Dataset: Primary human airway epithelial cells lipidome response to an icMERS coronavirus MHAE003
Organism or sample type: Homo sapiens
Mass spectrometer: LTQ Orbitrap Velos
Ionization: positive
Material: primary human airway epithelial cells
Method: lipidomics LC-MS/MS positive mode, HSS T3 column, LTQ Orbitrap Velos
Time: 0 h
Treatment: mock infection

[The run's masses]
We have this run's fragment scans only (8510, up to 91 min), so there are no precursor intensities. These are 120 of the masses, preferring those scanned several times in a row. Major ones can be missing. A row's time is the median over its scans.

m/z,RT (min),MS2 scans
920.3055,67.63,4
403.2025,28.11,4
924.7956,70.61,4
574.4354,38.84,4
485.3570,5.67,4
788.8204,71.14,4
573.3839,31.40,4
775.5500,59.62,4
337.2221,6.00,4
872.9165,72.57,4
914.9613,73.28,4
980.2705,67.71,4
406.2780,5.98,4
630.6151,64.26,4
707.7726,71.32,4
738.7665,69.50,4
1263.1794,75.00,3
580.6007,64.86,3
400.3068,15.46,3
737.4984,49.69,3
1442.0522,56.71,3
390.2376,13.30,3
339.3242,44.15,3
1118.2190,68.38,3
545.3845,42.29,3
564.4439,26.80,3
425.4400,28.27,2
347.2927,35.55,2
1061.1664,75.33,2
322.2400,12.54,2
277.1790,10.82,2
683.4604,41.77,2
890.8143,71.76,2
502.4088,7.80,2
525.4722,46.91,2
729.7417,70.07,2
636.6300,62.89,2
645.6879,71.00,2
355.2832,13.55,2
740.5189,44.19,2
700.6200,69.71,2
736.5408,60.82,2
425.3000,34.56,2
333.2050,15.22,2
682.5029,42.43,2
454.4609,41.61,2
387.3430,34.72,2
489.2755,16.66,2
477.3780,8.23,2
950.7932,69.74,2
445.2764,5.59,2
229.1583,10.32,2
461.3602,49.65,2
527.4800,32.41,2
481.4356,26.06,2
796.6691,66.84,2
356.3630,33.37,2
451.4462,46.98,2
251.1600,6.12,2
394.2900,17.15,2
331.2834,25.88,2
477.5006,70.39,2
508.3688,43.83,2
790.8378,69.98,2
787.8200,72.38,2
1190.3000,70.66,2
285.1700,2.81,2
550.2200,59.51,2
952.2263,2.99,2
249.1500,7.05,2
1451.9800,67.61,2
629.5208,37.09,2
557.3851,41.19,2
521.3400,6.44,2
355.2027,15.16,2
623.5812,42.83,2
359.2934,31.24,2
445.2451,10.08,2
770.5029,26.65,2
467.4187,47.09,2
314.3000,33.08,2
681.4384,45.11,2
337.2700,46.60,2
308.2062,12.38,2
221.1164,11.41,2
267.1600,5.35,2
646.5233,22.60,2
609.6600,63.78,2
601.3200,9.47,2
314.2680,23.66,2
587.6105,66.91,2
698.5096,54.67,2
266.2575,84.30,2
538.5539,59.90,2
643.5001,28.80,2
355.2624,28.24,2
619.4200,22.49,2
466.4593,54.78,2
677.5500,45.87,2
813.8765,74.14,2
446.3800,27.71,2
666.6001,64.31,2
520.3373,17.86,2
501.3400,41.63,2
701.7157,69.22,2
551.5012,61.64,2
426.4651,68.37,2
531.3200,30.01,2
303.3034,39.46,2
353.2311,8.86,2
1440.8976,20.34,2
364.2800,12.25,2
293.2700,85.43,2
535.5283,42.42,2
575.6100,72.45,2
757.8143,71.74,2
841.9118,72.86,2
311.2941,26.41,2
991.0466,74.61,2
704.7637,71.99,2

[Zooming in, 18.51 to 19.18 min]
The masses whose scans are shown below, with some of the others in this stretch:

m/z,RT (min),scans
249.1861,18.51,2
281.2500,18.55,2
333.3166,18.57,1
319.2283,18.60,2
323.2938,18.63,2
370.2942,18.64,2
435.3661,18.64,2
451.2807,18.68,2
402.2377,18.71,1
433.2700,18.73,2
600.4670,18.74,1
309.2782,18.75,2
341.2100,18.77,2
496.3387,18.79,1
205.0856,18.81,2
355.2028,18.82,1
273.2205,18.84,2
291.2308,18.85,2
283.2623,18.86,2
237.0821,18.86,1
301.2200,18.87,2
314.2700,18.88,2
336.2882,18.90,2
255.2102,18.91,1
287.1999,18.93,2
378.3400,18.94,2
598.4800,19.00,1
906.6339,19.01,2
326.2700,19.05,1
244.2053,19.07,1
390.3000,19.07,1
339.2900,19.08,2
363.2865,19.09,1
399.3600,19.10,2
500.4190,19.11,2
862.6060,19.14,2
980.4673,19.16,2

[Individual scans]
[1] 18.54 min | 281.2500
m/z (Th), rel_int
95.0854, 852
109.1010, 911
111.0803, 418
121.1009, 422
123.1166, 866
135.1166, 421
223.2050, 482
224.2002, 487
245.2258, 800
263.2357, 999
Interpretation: Formula: undetermined. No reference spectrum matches.

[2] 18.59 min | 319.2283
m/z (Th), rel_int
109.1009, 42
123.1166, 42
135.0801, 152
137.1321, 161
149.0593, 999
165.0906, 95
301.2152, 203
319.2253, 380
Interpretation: Best ion formula, uncertain: C20H31O3+.
Fragment ions:
- 109.1009 C8H13+
- 123.1166 C9H15+ (C11H16O3 lost)
- 135.0801 C9H11O+ (C11H20O2 lost)
- 137.1321 C10H17+ (C10H14O3 lost)
- 149.0593 C9H9O2+ (C11H22O lost)
- 165.0906 C10H13O2+ (C10H18O lost)
- 301.2152 C20H29O2+ (H2O lost)
- 319.2253 precursor

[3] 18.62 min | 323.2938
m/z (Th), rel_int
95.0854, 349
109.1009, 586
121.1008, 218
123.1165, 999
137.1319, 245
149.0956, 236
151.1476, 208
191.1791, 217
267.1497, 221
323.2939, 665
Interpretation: Composition C21H39O2+; not identified further.
Fragment ions:
- 95.0854 C7H11+
- 109.1009 C8H13+
- 121.1008 C9H13+
- 123.1165 C9H15+
- 137.1319 C10H17+ (C11H22O2 lost)
- 149.0956 C10H13O+
- 151.1476 C11H19+ (C10H20O2 lost)
- 191.1791 C14H23+ (C7H16O2 lost)
- 323.2939 precursor

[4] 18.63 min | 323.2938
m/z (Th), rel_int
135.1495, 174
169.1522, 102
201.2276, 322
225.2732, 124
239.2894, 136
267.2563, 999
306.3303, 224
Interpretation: Composition C21H39O2+; not identified further. A better scan would help confirm this. Some main peaks are unassigned, so the spectrum may be mixed.

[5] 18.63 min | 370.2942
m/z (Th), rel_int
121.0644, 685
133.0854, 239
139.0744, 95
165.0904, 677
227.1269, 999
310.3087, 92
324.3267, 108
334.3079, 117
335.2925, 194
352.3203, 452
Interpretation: Ranked ion formulas (unconfirmed): C21H40NO4+, score 0.68. Assuming C21H40NO4+: fragment formulas: 227.1269 C12H19O4+, 165.0904 C10H13O2+, 139.0744 C8H11O2+, 121.0644 C8H9O+. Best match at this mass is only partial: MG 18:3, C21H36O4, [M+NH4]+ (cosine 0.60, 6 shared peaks).

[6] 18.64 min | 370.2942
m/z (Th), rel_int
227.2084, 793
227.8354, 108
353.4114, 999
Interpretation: Best ion formula, uncertain: C21H40NO4+. Some main peaks are unassigned, so the spectrum may be mixed.

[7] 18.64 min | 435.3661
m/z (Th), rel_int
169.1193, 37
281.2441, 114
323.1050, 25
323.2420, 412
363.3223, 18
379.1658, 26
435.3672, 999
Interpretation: Ranked ion formulas (unconfirmed): C24H51O6+, score 0.29. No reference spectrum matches.

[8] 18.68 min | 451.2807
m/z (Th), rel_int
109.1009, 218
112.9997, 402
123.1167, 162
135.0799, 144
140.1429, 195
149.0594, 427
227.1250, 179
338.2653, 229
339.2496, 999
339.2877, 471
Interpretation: C22H44O7P+; most likely C22H43O7P as [M+H]+. No structure assigned. Likely class: Glycerophospholipids.
Fragment ions:
- 109.1009 C8H13+
- 112.9997 CH6O4P+
- 123.1167 C9H15+
- 135.0799 C9H11O+
- 149.0594 C9H9O2+
- 339.2877 C21H39O3+ (CH5O4P lost)
Possible structures for C22H43O7P [M+H]+ (probability):
- CCCCCCCCC=CCCCCCCCC(=O)OCC(O)COP(=O)(O)OC, p=0.44
- CCCCCCCCC=CCCCCCCCC(=O)OC(CO)COP(=O)(O)OC, p=0.09
- other, p=0.47

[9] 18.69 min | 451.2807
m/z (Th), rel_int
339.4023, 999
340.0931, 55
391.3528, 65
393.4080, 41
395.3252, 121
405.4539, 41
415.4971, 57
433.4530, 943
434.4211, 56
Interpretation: Best ion formula, uncertain: C22H44O7P+. A better scan would help confirm this. Some main peaks are unassigned, so the spectrum may be mixed.

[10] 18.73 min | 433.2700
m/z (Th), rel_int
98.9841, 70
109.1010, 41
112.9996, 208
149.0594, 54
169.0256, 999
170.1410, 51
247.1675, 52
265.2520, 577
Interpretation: Best ion formula, uncertain: C22H42O6P+. Another ion of the same compound would help confirm this.
Fragment ions:
- 98.9841 H4O4P+
- 109.1010 C8H13+
- 112.9996 CH6O4P+
- 149.0594 C9H9O2+
- 169.0256 C4H10O5P+
- 265.2520 C18H33O+ (C4H9O5P lost)

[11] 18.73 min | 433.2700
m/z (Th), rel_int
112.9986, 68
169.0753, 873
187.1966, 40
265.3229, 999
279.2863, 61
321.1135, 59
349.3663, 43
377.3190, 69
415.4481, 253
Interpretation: Best ion formula, uncertain: C22H42O6P+. Another ion of the same compound would help confirm this. Some main peaks are unassigned, so the spectrum may be mixed.

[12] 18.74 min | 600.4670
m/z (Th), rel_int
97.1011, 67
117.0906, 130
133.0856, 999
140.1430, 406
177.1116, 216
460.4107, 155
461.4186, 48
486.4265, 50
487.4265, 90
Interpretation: Composition C30H66NO10+; not identified further. Likely class: Organooxygen compounds.
Fragment ions:
- 97.1011 C7H13+
- 117.0906 C6H13O2+
- 133.0856 C6H13O3+
- 177.1116 C8H17O4+
- 461.4186 C27H57O5+ (C3H9NO5 lost)

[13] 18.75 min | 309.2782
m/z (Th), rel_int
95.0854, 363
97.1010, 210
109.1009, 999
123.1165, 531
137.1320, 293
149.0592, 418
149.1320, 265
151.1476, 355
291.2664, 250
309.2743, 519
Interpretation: C20H37O2+; most likely C20H36O2 as [M+H]+. No structure assigned.
Fragment ions:
- 95.0854 C7H11+
- 97.1010 C7H13+
- 109.1009 C8H13+
- 123.1165 C9H15+ (C11H22O2 lost)
- 137.1320 C10H17+ (C10H20O2 lost)
- 149.1320 C11H17+ (C9H20O2 lost)
- 151.1476 C11H19+ (C9H18O2 lost)
- 291.2664 C20H35O+ (H2O lost)

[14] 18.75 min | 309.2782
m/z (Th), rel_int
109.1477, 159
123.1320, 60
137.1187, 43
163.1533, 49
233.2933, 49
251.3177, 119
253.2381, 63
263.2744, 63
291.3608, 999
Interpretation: Best ion formula, uncertain: C20H37O2+. Some main peaks are unassigned, so the spectrum may be mixed.

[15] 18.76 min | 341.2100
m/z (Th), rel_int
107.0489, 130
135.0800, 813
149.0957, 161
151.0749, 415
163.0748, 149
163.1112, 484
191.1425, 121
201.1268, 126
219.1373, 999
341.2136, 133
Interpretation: Composition C22H29O3+; not identified further.
Fragment ions:
- 107.0489 C7H7O+
- 135.0800 C9H11O+
- 149.0957 C10H13O+ (C12H16O2 lost)
- 151.0749 C9H11O2+ (C13H18O lost)
- 163.0748 C10H11O2+ (C12H18O lost)
- 163.1112 C11H15O+ (C11H14O2 lost)
- 191.1425 C13H19O+ (C9H10O2 lost)
- 201.1268 C14H17O+ (C8H12O2 lost)
- 219.1373 C14H19O2+ (C8H10O lost)
- 341.2136 precursor

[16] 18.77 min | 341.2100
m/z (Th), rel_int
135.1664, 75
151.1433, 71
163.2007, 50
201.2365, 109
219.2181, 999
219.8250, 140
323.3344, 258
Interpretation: Composition C22H29O3+; not identified further. A better scan would help confirm this. Some main peaks are unassigned, so the spectrum may be mixed.

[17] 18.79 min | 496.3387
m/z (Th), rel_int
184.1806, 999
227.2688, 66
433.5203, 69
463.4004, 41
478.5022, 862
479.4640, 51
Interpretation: Best ion formula, uncertain: C24H51NO7P+.

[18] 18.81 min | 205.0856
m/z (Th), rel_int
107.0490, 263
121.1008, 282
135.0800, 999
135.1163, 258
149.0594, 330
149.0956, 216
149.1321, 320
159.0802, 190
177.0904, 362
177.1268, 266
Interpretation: Best ion formula, uncertain: C12H13O3+.
Fragment ions:
- 107.0490 C7H7O+ (C5H6O2 lost)
- 121.1008 C9H13+ (C3O3 lost)
- 135.0800 C9H11O+ (C3H2O2 lost)
- 149.0594 C9H9O2+ (C3H4O lost)
- 149.0956 C10H13O+ (C2O2 lost)
- 159.0802 C11H11O+ (CH2O2 lost)
- 177.0904 C11H13O2+ (CO lost)
Possible structures for C12H14O4 [M+H-H2O]+ (probability):
- 4-(4-ethoxyphenyl)-4-oxobutanoic acid, CCOc1ccc(C(=O)CCC(=O)O)cc1, p=0.17
- other, p=0.83

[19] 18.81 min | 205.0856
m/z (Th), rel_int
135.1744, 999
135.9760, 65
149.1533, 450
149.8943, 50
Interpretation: Best ion formula, uncertain: C12H13O3+. A better scan would help confirm this. Some main peaks are unassigned, so the spectrum may be mixed.

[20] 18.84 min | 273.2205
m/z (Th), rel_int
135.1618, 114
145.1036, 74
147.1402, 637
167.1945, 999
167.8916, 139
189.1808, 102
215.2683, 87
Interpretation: Composition C19H29O+; not identified further. A better scan would help confirm this. Some main peaks are unassigned, so the spectrum may be mixed.

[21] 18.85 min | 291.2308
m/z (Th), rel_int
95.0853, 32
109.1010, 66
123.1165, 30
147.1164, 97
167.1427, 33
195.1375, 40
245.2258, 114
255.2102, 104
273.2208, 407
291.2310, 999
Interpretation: Composition C19H31O2+; not identified further.
Fragment ions:
- 95.0853 C7H11+ (C12H20O2 lost)
- 109.1010 C8H13+ (C11H18O2 lost)
- 123.1165 C9H15+ (C10H16O2 lost)
- 147.1164 C11H15+ (C8H16O2 lost)
- 167.1427 C11H19O+ (C8H12O lost)
- 195.1375 C12H19O2+ (C7H12 lost)
- 245.2258 C18H29+ (CH2O2 lost)
- 255.2102 C19H27+ (2 H2O lost)
- 273.2208 C19H29O+ (H2O lost)
- 291.2310 precursor

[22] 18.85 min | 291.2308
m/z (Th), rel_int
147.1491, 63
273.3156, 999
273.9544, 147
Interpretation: Composition C19H31O2+; not identified further. A better scan would help confirm this. Some main peaks are unassigned, so the spectrum may be mixed.

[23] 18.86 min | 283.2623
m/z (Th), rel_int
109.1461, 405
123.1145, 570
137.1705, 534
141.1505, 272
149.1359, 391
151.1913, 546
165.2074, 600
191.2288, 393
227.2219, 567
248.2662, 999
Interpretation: Composition C18H35O2+; not identified further. A better scan would help confirm this. Some main peaks are unassigned, so the spectrum may be mixed.

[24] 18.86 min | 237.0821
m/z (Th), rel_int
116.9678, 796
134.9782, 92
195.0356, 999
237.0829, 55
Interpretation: Reads as inorganic or metal-containing ion.

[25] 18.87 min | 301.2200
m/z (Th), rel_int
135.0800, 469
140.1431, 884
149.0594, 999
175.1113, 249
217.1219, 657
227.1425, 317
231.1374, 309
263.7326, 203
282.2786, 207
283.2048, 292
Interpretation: Formula: undetermined. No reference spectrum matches.

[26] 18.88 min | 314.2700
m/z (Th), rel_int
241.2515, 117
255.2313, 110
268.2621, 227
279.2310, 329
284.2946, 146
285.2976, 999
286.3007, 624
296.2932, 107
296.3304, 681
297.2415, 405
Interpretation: Best ion formula, uncertain: C18H36NO3+.

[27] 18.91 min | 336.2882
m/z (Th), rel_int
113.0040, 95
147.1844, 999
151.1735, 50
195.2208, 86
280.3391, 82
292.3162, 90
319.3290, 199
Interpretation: Best ion formula, uncertain: C21H38NO2+. Some main peaks are unassigned, so the spectrum may be mixed.

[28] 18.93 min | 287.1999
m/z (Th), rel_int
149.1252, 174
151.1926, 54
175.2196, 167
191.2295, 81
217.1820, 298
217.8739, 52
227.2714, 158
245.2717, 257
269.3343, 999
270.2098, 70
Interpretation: Composition C19H27O2+; not identified further. A better scan would help confirm this. Some main peaks are unassigned, so the spectrum may be mixed.

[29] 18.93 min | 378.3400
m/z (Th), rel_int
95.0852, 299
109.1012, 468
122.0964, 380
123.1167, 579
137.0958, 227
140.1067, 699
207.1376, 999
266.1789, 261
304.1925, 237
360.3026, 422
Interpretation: Fragments with one fitting formula: 123.1167 C9H15+, 122.0964 C8H12N+, 109.1012 C8H13+, 95.0852 C7H11+. Formula: undetermined. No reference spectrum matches.

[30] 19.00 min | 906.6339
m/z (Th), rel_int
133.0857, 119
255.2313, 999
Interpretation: Tentatively CCCCCCCCCCCCCC(=O)OCCOCCOCCOCCOCCOCCOCCOCCOCCOCCOCCOCCOCCOCCOCCO or a related isomer (C44H88O17, [M+NH4]+).
Fragment ions:
- 133.0857 C6H13O3+
- 255.2313 C16H31O2+

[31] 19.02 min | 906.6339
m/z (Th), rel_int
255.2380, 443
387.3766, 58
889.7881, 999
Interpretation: Best ion formula, uncertain: C44H92NO17+. A better scan would help confirm this. Some main peaks are unassigned, so the spectrum may be mixed.

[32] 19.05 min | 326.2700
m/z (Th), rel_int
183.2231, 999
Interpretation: Best ion formula, uncertain: C19H36NO3+. A better scan would help confirm this. Some main peaks are unassigned, so the spectrum may be mixed.

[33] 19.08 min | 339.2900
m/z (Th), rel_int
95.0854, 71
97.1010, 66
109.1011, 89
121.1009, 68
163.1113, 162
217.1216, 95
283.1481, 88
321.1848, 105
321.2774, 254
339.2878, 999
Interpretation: Best ion formula, uncertain: C21H39O3+.
Fragment ions:
- 95.0854 C7H11+
- 97.1010 C7H13+
- 109.1011 C8H13+
- 121.1009 C9H13+
- 163.1113 C11H15O+
- 321.2774 C21H37O2+ (H2O lost)
- 339.2878 precursor

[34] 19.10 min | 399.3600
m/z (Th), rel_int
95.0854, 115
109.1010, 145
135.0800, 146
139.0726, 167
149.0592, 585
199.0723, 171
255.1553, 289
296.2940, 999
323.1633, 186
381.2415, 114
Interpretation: Best ion formula, uncertain: C28H47O+. This spectrum alone may not be enough to confirm it. Some main peaks are unassigned, so the spectrum may be mixed.

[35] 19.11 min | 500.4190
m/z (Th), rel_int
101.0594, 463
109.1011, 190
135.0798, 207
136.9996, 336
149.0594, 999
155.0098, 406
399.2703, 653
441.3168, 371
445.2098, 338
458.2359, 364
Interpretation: Fragments with one fitting formula: 109.1011 C8H13+. Formula: undetermined. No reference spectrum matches.

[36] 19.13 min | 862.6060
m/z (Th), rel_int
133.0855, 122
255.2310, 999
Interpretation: Likely CCCCCCCCCCCCCC(=O)OCCOCCOCCOCCOCCOCCOCCOCCOCCOCCOCCOCCOCCOCCO or a close isomer (C42H84O16, [M+NH4]+). Likely class: Fatty Acyls.
Fragment ions:
- 133.0855 C6H13O3+
- 255.2310 C16H31O2+

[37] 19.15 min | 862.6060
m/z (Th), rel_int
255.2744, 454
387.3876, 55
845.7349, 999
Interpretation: Best ion formula, uncertain: C42H88NO16+. A better scan would help confirm this. Some main peaks are unassigned, so the spectrum may be mixed.

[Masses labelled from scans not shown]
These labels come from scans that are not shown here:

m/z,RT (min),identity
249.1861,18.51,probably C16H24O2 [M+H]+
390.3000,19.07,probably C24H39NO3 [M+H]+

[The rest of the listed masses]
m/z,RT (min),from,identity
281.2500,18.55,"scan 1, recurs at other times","unknown (perhaps background, or a peak's tail)"
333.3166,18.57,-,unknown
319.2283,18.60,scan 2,tentatively C20H31O3+
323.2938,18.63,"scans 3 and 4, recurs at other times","C21H39O2+ (perhaps background, or a peak's tail)"
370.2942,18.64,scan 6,tentatively C21H40NO4+ (the spectrum may be mixed)
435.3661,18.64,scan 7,unknown
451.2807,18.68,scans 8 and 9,probably C22H43O7P [M+H]+
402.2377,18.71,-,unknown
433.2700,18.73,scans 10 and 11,tentatively C22H42O6P+
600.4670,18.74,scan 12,C30H66NO10+
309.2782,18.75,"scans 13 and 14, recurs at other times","probably C20H36O2 [M+H]+ (perhaps background, or a peak's tail)"
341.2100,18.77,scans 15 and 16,C22H29O3+
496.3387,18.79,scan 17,tentatively C24H51NO7P+
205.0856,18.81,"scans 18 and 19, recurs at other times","tentatively C12H13O3+ (perhaps background, or a peak's tail)"
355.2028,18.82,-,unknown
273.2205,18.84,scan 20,probably C19H29O+ (the spectrum may be mixed)
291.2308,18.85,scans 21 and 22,C19H31O2+
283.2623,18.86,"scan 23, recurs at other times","probably C18H35O2+ (the spectrum may be mixed) (perhaps background, or a peak's tail)"
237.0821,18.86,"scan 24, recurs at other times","probably an inorganic or metal-containing ion (perhaps background, or a peak's tail)"
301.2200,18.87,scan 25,unknown
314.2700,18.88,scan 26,tentatively C18H36NO3+
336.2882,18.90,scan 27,tentatively C21H38NO2+ (the spectrum may be mixed)
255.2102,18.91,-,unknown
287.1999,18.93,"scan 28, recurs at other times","probably C19H27O2+ (the spectrum may be mixed) (perhaps background, or a peak's tail)"
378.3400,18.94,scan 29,unknown
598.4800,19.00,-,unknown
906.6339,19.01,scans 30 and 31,"tentatively CCCCCCCCCCCCCC(=O)OCCOCCOCCOCCOCCOCCOCCOCCOCCOCCOCCOCCOCCOCCOCCO or an isomer, C44H88O17 [M+NH4]+, usually a lab contaminant"
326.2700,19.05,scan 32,tentatively C19H36NO3+ (the spectrum may be mixed)
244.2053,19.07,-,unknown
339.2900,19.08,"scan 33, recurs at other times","tentatively C21H39O3+ (perhaps background, or a peak's tail)"
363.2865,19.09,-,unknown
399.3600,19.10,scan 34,tentatively C28H47O+ (the spectrum may be mixed)
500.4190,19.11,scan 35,unknown
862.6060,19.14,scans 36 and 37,"likely CCCCCCCCCCCCCC(=O)OCCOCCOCCOCCOCCOCCOCCOCCOCCOCCOCCOCCOCCOCCO or an isomer, C42H84O16 [M+NH4]+, usually a lab contaminant"
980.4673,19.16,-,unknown